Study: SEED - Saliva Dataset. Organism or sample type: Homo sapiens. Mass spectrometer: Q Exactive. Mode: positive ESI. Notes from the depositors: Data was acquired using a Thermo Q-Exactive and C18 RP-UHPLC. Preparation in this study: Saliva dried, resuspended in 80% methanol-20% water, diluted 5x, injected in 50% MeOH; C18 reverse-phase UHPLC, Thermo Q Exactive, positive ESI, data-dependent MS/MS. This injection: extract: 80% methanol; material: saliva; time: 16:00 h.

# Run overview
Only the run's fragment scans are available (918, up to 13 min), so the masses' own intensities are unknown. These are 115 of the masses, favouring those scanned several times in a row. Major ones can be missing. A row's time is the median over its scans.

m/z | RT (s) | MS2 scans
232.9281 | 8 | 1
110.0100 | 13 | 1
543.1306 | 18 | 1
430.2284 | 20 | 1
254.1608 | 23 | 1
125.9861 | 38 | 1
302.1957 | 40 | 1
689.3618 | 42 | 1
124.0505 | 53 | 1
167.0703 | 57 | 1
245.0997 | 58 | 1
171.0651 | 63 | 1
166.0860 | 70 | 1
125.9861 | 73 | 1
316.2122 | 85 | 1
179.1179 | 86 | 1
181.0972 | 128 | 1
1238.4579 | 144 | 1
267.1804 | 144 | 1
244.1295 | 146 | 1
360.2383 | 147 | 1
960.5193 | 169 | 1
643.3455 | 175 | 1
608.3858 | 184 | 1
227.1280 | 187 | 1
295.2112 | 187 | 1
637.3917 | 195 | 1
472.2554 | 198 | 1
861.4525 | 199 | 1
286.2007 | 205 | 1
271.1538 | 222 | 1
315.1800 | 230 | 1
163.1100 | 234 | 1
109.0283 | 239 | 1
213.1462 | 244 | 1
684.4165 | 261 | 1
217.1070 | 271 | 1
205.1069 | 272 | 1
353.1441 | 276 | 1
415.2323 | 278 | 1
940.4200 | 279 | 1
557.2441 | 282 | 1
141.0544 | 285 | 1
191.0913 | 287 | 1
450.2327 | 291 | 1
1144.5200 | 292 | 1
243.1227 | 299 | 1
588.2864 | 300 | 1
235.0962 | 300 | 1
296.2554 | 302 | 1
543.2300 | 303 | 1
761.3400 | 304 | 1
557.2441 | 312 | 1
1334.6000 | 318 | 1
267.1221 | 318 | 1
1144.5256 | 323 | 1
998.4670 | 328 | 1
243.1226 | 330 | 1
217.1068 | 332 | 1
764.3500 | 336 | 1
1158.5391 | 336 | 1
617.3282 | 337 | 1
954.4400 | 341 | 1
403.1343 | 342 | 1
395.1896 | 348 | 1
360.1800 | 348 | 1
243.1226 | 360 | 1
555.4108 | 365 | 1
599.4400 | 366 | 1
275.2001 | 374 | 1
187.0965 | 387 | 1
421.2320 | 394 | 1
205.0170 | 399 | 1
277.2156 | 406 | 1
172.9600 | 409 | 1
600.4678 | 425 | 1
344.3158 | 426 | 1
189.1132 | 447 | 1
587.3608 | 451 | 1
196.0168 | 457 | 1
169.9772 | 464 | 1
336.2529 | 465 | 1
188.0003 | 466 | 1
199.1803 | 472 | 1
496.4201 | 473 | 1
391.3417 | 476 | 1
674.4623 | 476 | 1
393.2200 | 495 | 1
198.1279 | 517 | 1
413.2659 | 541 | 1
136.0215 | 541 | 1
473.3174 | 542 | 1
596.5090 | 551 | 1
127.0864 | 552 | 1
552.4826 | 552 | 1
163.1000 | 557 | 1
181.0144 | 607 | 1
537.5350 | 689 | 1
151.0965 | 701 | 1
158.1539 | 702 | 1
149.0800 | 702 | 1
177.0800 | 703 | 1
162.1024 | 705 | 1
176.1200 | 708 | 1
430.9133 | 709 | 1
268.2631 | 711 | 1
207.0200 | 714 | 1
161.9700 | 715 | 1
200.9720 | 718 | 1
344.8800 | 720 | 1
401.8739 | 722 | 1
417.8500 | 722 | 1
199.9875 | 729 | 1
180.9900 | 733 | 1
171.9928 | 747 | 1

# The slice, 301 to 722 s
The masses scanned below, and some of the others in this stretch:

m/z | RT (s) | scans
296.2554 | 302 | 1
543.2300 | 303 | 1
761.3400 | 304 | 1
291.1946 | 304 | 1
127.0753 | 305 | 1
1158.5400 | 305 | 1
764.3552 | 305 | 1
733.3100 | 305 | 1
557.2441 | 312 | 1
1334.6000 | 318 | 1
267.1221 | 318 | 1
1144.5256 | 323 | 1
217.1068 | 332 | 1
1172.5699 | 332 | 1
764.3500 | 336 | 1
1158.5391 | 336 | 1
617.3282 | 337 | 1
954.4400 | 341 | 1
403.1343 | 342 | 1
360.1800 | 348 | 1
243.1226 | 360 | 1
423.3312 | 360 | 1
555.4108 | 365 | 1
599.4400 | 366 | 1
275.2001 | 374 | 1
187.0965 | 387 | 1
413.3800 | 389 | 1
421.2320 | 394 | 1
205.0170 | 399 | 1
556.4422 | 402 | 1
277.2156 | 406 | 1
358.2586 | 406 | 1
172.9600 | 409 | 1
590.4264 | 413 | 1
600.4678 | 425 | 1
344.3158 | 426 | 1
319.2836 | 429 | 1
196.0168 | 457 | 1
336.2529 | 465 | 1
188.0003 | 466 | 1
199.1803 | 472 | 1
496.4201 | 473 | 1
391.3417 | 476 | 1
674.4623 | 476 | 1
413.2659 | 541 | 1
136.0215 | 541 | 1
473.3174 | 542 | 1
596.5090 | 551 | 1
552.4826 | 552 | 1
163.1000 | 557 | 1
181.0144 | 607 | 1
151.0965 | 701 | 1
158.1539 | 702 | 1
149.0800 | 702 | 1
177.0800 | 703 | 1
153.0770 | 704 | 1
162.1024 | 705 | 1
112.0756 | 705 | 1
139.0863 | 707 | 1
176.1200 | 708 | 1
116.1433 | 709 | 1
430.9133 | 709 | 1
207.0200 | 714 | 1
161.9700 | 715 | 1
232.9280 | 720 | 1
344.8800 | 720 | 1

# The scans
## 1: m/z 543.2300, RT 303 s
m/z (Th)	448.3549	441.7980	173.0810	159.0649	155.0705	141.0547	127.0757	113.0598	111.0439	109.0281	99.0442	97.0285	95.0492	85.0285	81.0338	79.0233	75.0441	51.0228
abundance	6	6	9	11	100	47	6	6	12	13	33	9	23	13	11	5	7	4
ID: Low-mass fragments fit 155.0705 C8H11O3+, 141.0547 C7H9O3+, 127.0757 C7H11O2+, 113.0598 C6H9O2+, 99.0442 C5H7O2+, 97.0285 C5H5O2+, 95.0492 C6H7O+, 85.0285 C4H5O2+, 81.0338 C5H5O+, 75.0441 C3H7O2+. Tentative formulas, best first: C23H35N4O11+ 0.08. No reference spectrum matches.

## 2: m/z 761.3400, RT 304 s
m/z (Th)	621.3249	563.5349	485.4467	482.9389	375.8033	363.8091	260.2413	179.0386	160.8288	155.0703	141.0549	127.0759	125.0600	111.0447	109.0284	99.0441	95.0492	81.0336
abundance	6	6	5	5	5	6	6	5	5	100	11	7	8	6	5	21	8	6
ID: Low-mass fragments fit 155.0703 C8H11O3+, 141.0549 C7H9O3+, 127.0759 C7H11O2+, 125.0600 C7H9O2+, 111.0447 C6H7O2+, 109.0284 C6H5O2+, 99.0441 C5H7O2+, 95.0492 C6H7O+, 81.0336 C5H5O+. No formula scored well. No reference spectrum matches.

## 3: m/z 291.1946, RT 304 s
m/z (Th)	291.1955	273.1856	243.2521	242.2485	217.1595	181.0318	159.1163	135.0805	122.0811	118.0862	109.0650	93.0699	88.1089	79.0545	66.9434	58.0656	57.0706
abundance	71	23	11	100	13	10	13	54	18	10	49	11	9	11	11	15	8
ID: Ion C18H27O3+, likely [M+H]+ of C18H26O3; structure open. Estimated probability 0.79.
Peak formulas, by exact mass:
- 57.0706: C4H9+
- 79.0545: C6H7+
- 93.0699: C7H9+
- 109.0650: C7H9O+
- 135.0805: C9H11O+
- 159.1163: C12H15+
- 217.1595: C15H21O+ loss of C3H6O2
- 273.1856: C18H25O2+ loss of H2O
- 291.1955: C18H27O3+ (precursor)
Candidates for C18H26O3 [M+H]+, with the chance of each:
- CCC(=O)OC1c2c(C)coc2CC2CCCC(C)C21C 0.07
- CCC(=O)OC1CCC2Cc3occ(C)c3CC2(C)C1C (in silico) 0.03
- other 0.90

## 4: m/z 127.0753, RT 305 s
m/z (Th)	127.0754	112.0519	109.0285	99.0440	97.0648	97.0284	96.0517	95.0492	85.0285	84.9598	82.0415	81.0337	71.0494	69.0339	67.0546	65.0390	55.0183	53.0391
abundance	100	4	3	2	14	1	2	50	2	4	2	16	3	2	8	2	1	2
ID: Ion C7H11O2+, likely [M+H]+ of C7H10O2; structure open. Estimated probability 0.75.
Peak formulas, by exact mass:
- 53.0391: C4H5+ loss of C3H6O2
- 65.0390: C5H5+ loss of C2H6O2
- 67.0546: C5H7+ loss of C2H4O2
- 69.0339: C4H5O+ loss of C3H6O
- 71.0494: C4H7O+ loss of C3H4O
- 81.0337: C5H5O+ loss of C2H6O
- 95.0492: C6H7O+ loss of CH4O
- 97.0648: C6H9O+ loss of CH2O
- 127.0754: C7H11O2+ (precursor)

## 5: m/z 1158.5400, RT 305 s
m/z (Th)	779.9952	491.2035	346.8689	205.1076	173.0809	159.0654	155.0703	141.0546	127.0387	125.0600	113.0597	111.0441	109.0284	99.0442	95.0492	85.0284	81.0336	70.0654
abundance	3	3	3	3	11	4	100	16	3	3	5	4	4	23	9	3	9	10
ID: Ion formula probably C48H88NO30+. Estimated probability 0.58.
Peak formulas, by exact mass:
- 81.0336: C5H5O+
- 95.0492: C6H7O+
- 99.0442: C5H7O2+
- 109.0284: C6H5O2+
- 111.0441: C6H7O2+
- 113.0597: C6H9O2+
- 141.0546: C7H9O3+
- 155.0703: C8H11O3+
- 159.0654: C7H11O4+
- 173.0809: C8H13O4+

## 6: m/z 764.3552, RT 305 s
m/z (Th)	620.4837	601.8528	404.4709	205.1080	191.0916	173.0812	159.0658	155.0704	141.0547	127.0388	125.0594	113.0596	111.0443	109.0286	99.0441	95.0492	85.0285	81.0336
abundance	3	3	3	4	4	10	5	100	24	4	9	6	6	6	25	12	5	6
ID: Ion C31H58NO20+, likely [M+NH4]+ of C31H54O20; structure open. Estimated probability 0.85.
Peak formulas, by exact mass:
- 81.0336: C5H5O+
- 85.0285: C4H5O2+
- 95.0492: C6H7O+
- 99.0441: C5H7O2+
- 109.0286: C6H5O2+
- 111.0443: C6H7O2+
- 113.0596: C6H9O2+
- 125.0594: C7H9O2+
- 127.0388: C6H7O3+
- 141.0547: C7H9O3+
- 155.0704: C8H11O3+
- 159.0658: C7H11O4+
- 173.0812: C8H13O4+

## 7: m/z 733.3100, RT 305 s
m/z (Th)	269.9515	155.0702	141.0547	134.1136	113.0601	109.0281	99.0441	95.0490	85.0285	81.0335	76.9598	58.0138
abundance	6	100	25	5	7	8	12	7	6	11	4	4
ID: Tentative formulas, best first: C34H53O15S+ 0.74. If right, neutral C34H52O15S, [M+H]+. If C34H53O15S+: fragment formulas: 155.0702 C8H11O3+, 141.0547 C7H9O3+, 113.0601 C6H9O2+, 109.0281 C6H5O2+, 99.0441 C5H7O2+, 95.0490 C6H7O+, 85.0285 C4H5O2+, 81.0335 C5H5O+. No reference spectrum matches.

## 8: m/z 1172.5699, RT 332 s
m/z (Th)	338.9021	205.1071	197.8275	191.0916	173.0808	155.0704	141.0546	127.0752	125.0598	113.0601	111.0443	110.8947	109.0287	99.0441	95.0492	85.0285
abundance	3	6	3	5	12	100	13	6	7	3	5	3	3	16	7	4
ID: Low-mass fragments fit 155.0704 C8H11O3+, 141.0546 C7H9O3+, 125.0598 C7H9O2+, 99.0441 C5H7O2+, 95.0492 C6H7O+. No formula scored well. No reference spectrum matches.

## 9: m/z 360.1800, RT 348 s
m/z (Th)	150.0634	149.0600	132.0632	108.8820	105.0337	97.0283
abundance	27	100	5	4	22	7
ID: Ion formula probably C20H26NO5+. Estimated probability 0.53.
Peak formulas, by exact mass:
- 97.0283: C5H5O2+
- 105.0337: C7H5O+
- 149.0600: C9H9O2+

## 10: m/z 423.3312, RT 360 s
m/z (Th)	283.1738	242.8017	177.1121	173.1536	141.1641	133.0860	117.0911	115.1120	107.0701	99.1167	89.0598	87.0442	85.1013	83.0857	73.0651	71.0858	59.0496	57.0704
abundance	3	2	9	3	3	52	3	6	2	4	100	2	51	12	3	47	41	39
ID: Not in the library, but it fragments like Laureth-5 (CCCCCCCCCCCCOCCOCCOCCOCCOCCO) offset by +15.9949 = +O. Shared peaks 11, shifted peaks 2. Ion C22H47O7+, neutral C22H46O7. Reads as an extra oxygen (hydroxylated or oxidized form). Treat the relationship as a lead only.
Peak formulas, by exact mass:
- 57.0704: C4H9+
- 59.0496: C3H7O+
- 71.0858: C5H11+
- 73.0651: C4H9O+
- 83.0857: C6H11+
- 85.1013: C6H13+
- 87.0442: C4H7O2+
- 89.0598: C4H9O2+
- 99.1167: C7H15+
- 115.1120: C7H15O+
- 117.0911: C6H13O2+
- 133.0860: C6H13O3+
- 177.1121: C8H17O4+

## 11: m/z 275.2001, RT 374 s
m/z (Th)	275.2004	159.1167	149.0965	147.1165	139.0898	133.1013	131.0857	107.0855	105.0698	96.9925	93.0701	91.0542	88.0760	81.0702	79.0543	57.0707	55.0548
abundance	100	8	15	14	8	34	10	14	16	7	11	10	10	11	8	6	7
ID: Ion formula C18H27O2+; adduct and structure open. Estimated probability 1.00.
Peak formulas, by exact mass:
- 55.0548: C4H7+
- 57.0707: C4H9+
- 79.0543: C6H7+
- 81.0702: C6H9+
- 91.0542: C7H7+
- 93.0701: C7H9+
- 105.0698: C8H9+
- 107.0855: C8H11+
- 131.0857: C10H11+
- 133.1013: C10H13+
- 147.1165: C11H15+
- 149.0965: C10H13O+
- 159.1167: C12H15+
- 275.2004: C18H27O2+ (precursor)

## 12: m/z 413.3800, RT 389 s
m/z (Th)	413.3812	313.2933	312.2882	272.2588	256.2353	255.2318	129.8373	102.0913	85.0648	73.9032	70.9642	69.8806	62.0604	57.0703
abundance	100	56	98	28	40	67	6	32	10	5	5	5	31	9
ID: Ion C25H50NO3+, likely [M+H]+ of C25H49NO3; structure open. The selected precursor is its M+1 isotope peak. Estimated probability 0.73.

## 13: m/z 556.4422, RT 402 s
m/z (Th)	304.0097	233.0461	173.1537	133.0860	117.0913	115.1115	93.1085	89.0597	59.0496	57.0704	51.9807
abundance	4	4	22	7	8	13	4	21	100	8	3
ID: Ion C28H62NO9+, likely [M+NH4]+ of C28H58O9; structure open. Estimated probability 0.97.
Peak formulas, by exact mass:
- 57.0704: C4H9+
- 59.0496: C3H7O+
- 89.0597: C4H9O2+
- 115.1115: C7H15O+
- 117.0913: C6H13O2+
- 133.0860: C6H13O3+
- 173.1537: C10H21O2+
Candidates for C28H58O9 [M+NH4]+, with the chance of each:
- CCCCOCC(C)OCC(C)OCC(C)OCC(C)OCC(C)OCC(C)OCC(C)OCC(C)O 0.49
- CCCCOC(C)COC(C)COC(C)COC(C)COC(C)COC(C)COC(C)COC(C)CO 0.08
- other 0.43

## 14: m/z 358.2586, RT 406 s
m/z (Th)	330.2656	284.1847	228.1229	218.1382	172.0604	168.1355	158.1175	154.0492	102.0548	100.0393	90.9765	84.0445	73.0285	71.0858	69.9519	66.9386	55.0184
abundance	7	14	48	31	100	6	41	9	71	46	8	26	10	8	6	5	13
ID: Ion C19H36NO5+, likely [M+H]+ of C19H35NO5; structure open. Estimated probability 0.91.
Peak formulas, by exact mass:
- 55.0184: C3H3O+
- 71.0858: C5H11+
- 73.0285: C3H5O2+
- 84.0445: C4H6NO+
- 100.0393: C4H6NO2+
- 102.0548: C4H8NO2+
- 154.0492: C7H8NO3+
- 158.1175: C8H16NO2+
- 172.0604: C7H10NO4+
- 218.1382: C10H20NO4+
- 228.1229: C11H18NO4+
- 284.1847: C15H26NO4+ loss of C4H10O
- 330.2656: C18H36NO4+ loss of CO

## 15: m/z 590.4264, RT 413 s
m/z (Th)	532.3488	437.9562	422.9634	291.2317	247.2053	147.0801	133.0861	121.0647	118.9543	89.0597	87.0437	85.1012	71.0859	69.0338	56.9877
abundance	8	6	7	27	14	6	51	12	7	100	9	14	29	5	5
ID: [M+NH4]+ of C31H56O9; a weak lead is CCCCCCCCCc1ccc(OCCOCCOCCOCCOCCOCCOCCOCCO)cc1 or something close to it. Estimated probability 0.53.
Peak formulas, by exact mass:
- 69.0338: C4H5O+
- 71.0859: C5H11+
- 85.1012: C6H13+
- 87.0437: C4H7O2+
- 121.0647: C8H9O+
- 147.0801: C10H11O+
- 247.2053: C17H27O+
- 291.2317: C19H31O2+
- 532.3488: C27H50NO9+ loss of C4H10
Candidates for C31H56O9 [M+NH4]+, with the chance of each:
- CCCCCCCCCc1ccc(OCCOCCOCCOCCOCCOCCOCCOCCO)cc1 0.42
- CCCCCCC(C)(C)c1ccc(OCCOCCOCCOCCOCCOCCOCCOCCO)cc1 0.07
- CCC(C)CCC(CC)c1ccc(OCCOCCOCCOCCOCCOCCOCCOCCO)cc1 0.03
- other 0.48

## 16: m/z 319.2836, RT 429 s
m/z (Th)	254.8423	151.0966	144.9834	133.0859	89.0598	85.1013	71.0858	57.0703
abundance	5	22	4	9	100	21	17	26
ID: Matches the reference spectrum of Triethylene Glycol Monododecyl Ether. Formula C18H38O4, ion [M+H]+, structure C(CCCCCCCC)CCCOCCOCCOCCO. Chain, branch and double-bond positions are not determined.
Peak formulas, by exact mass:
- 57.0703: C4H9+
- 71.0858: C5H11+
- 85.1013: C6H13+
- 151.0966: C6H15O4+

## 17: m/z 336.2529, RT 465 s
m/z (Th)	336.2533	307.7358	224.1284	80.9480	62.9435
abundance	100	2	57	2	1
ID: Ion formula C20H34NO3+; adduct and structure open. Estimated probability 0.96.
Peak formulas, by exact mass:
- 224.1284: C12H18NO3+
- 336.2533: C20H34NO3+ (precursor)

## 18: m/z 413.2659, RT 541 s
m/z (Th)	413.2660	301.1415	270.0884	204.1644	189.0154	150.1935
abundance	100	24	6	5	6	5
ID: [M+Na]+ of C24H38O4; a weak lead is Dioctyl Phthalate, CCCCCCCCOC(=O)c1ccccc1C(=O)OCCCCCCCC or something close to it. Estimated probability 0.52.
Peak formulas, by exact mass:
- 189.0154: C8H6NaO4+
- 301.1415: C16H22NaO4+
- 413.2660: C24H38NaO4+ (precursor)
Candidates for C24H38O4 [M+Na]+, with the chance of each:
- Dioctyl Phthalate, CCCCCCCCOC(=O)c1ccccc1C(=O)OCCCCCCCC 0.47
- Diisooctyl phthalate, CC(C)CCCCCOC(=O)c1ccccc1C(=O)OCCCCCC(C)C 0.13
- CCCCCCC(C)OC(=O)c1ccccc1C(=O)OC(C)CCCCCC 0.04
- other 0.36

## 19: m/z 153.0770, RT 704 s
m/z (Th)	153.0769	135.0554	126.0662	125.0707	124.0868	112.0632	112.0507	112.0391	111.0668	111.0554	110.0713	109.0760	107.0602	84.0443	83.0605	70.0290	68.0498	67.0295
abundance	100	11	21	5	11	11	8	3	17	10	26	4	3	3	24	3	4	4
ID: Ion formula C6H9N4O+; adduct and structure open. Estimated probability 0.99.
Peak formulas, by exact mass:
- 67.0295: C3H3N2+ loss of C3H6N2O
- 68.0498: C4H6N+ loss of C2H3N3O
- 70.0290: C3H4NO+ loss of C3H5N3
- 83.0605: C4H7N2+ loss of C2H2N2O
- 84.0443: C4H6NO+ loss of C2H3N3
- 110.0713: C5H8N3+ loss of HNCO
- 111.0554: C5H7N2O+ loss of CH2N2
- 111.0668: C4H7N4+ loss of C2H2O
- 112.0507: C4H6N3O+ loss of C2H3N
- 126.0662: C5H8N3O+ loss of HCN
- 153.0769: C6H9N4O+ (precursor)

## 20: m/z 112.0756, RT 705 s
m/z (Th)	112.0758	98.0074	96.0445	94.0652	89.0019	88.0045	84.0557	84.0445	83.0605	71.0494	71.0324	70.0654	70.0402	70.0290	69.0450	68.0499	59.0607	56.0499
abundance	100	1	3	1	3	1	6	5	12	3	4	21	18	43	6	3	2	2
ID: Ion C6H10NO+, likely [M+H]+ of C6H9NO; structure open. Estimated probability 0.96.
Peak formulas, by exact mass:
- 68.0499: C4H6N+ loss of C2H4O
- 70.0290: C3H4NO+ loss of C3H6
- 70.0654: C4H8N+ loss of C2H2O
- 71.0494: C4H7O+ loss of C2H3N
- 84.0445: C4H6NO+ loss of C2H4
- 96.0445: C5H6NO+ loss of CH4
- 112.0758: C6H10NO+ (precursor)
Candidates for C6H9NO [M+H]+, with the chance of each:
- N-Vinyl-2-pyrrolidone, C=CN1CCCC1=O 0.08
- 2-methyl-3,5-dihydro-2H-pyridin-4-one, CC1CC(=O)CC=N1 0.05
- Cc1nc(C)c(C)o1 0.04
- 4-[(E)-prop-1-enyl]azetidin-2-one, CC=CC1CC(=O)N1 0.03
- other 0.80

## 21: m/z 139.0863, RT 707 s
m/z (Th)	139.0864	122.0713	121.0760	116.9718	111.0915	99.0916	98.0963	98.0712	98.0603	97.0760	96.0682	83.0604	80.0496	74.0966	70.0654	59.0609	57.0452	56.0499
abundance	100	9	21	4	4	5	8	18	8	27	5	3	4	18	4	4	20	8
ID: Ion formula probably C7H11N2O+. Estimated probability 0.81.
Peak formulas, by exact mass:
- 56.0499: C3H6N+ loss of C4H5NO
- 57.0452: C2H5N2+ loss of C5H6O
- 59.0609: C2H7N2+ loss of C5H4O
- 70.0654: C4H8N+ loss of C3H3NO
- 80.0496: C5H6N+ loss of C2H5NO
- 83.0604: C4H7N2+ loss of C3H4O
- 97.0760: C5H9N2+ loss of C2H2O
- 98.0603: C5H8NO+ loss of C2H3N
- 111.0915: C6H11N2+ loss of CO
- 121.0760: C7H9N2+ loss of H2O
- 139.0864: C7H11N2O+ (precursor)

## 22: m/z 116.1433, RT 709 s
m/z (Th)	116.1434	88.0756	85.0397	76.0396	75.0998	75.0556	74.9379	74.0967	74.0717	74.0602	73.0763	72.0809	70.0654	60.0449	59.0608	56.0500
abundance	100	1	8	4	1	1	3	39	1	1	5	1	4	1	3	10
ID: Ion C7H18N+, likely [M+H]+ of C7H17N; structure open. Estimated probability 0.96.
Peak formulas, by exact mass:
- 74.0967: C4H12N+ loss of C3H6
- 116.1434: C7H18N+ (precursor)
Candidates for C7H17N [M+H]+, with the chance of each:
- N-methyl-N-propan-2-ylpropan-2-amine, CC(C)N(C)C(C)C 0.10
- other 0.90

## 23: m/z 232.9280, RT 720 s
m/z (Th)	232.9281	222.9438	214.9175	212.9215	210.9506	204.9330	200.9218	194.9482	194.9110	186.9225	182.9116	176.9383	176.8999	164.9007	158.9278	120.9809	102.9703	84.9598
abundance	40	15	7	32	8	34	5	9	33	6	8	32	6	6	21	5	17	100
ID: Reads as inorganic or metal-containing ion. Estimated probability 0.80.

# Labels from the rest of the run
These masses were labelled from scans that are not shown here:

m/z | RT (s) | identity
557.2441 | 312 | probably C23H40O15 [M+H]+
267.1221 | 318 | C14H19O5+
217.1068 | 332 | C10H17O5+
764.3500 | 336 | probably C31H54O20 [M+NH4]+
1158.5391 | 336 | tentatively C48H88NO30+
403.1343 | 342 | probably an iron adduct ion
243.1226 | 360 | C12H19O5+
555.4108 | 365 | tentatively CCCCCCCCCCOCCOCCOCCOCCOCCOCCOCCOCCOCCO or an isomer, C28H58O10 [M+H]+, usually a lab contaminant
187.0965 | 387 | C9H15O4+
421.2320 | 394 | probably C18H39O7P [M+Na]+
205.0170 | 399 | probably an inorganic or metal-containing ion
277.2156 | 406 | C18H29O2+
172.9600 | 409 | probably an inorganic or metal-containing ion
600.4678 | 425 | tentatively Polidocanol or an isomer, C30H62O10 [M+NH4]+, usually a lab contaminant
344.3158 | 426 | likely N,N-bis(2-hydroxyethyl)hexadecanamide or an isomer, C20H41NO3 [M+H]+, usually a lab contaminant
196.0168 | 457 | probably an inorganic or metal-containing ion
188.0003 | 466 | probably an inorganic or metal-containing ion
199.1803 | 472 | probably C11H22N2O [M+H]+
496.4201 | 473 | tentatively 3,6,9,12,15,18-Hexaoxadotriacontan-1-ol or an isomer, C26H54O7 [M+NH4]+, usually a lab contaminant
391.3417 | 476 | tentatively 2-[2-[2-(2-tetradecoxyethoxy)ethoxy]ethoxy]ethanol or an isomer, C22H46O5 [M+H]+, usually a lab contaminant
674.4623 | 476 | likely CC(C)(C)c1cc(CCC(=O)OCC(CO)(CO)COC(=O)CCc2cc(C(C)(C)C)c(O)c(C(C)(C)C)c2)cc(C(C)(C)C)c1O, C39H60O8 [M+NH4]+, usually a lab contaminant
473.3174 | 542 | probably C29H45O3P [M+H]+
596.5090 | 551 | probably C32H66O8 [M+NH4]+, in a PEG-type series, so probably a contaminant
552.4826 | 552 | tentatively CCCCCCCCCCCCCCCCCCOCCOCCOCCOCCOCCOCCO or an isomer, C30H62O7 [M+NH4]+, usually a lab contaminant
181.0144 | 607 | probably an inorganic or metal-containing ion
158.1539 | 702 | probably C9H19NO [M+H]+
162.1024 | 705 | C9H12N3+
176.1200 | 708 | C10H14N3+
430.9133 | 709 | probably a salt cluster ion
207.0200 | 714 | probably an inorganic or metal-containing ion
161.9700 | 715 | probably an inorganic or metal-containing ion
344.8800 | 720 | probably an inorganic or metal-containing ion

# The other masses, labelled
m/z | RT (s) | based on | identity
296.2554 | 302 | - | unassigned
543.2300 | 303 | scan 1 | unassigned
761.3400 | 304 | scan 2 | unassigned
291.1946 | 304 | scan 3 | probably C18H26O3 [M+H]+
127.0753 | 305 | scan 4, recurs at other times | probably C7H10O2 [M+H]+ (perhaps background, or a peak's tail)
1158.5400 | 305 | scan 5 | tentatively C48H88NO30+
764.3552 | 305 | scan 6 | probably C31H54O20 [M+NH4]+
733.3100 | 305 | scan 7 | unassigned
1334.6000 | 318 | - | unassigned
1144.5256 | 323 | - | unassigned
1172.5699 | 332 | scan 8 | unassigned
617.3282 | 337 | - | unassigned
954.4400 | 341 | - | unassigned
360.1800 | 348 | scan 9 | tentatively C20H26NO5+
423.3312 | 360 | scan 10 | C22H47O7+, in a PEG-type series, so probably a contaminant
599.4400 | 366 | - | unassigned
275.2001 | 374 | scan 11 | C18H27O2+
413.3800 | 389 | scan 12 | perhaps an isotope peak of C25H50NO3+
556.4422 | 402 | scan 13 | probably C28H58O9 [M+NH4]+
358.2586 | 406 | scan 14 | probably C19H35NO5 [M+H]+
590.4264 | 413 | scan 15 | tentatively CCCCCCCCCc1ccc(OCCOCCOCCOCCOCCOCCOCCOCCO)cc1 or an isomer, C31H56O9 [M+NH4]+, usually a lab contaminant
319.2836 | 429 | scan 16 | putatively Triethylene Glycol Monododecyl Ether or an isomer, C18H38O4 [M+H]+, usually a lab contaminant
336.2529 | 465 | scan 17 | C20H34NO3+
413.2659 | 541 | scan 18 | tentatively Dioctyl Phthalate or an isomer, C24H38O4 [M+Na]+, usually a lab contaminant
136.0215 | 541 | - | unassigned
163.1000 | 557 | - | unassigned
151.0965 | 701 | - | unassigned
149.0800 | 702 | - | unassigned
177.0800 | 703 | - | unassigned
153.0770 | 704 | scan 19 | C6H9N4O+
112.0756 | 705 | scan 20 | probably C6H9NO [M+H]+
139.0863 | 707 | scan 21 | tentatively C7H11N2O+
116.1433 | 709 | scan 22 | probably C7H17N [M+H]+
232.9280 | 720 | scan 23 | probably an inorganic or metal-containing ion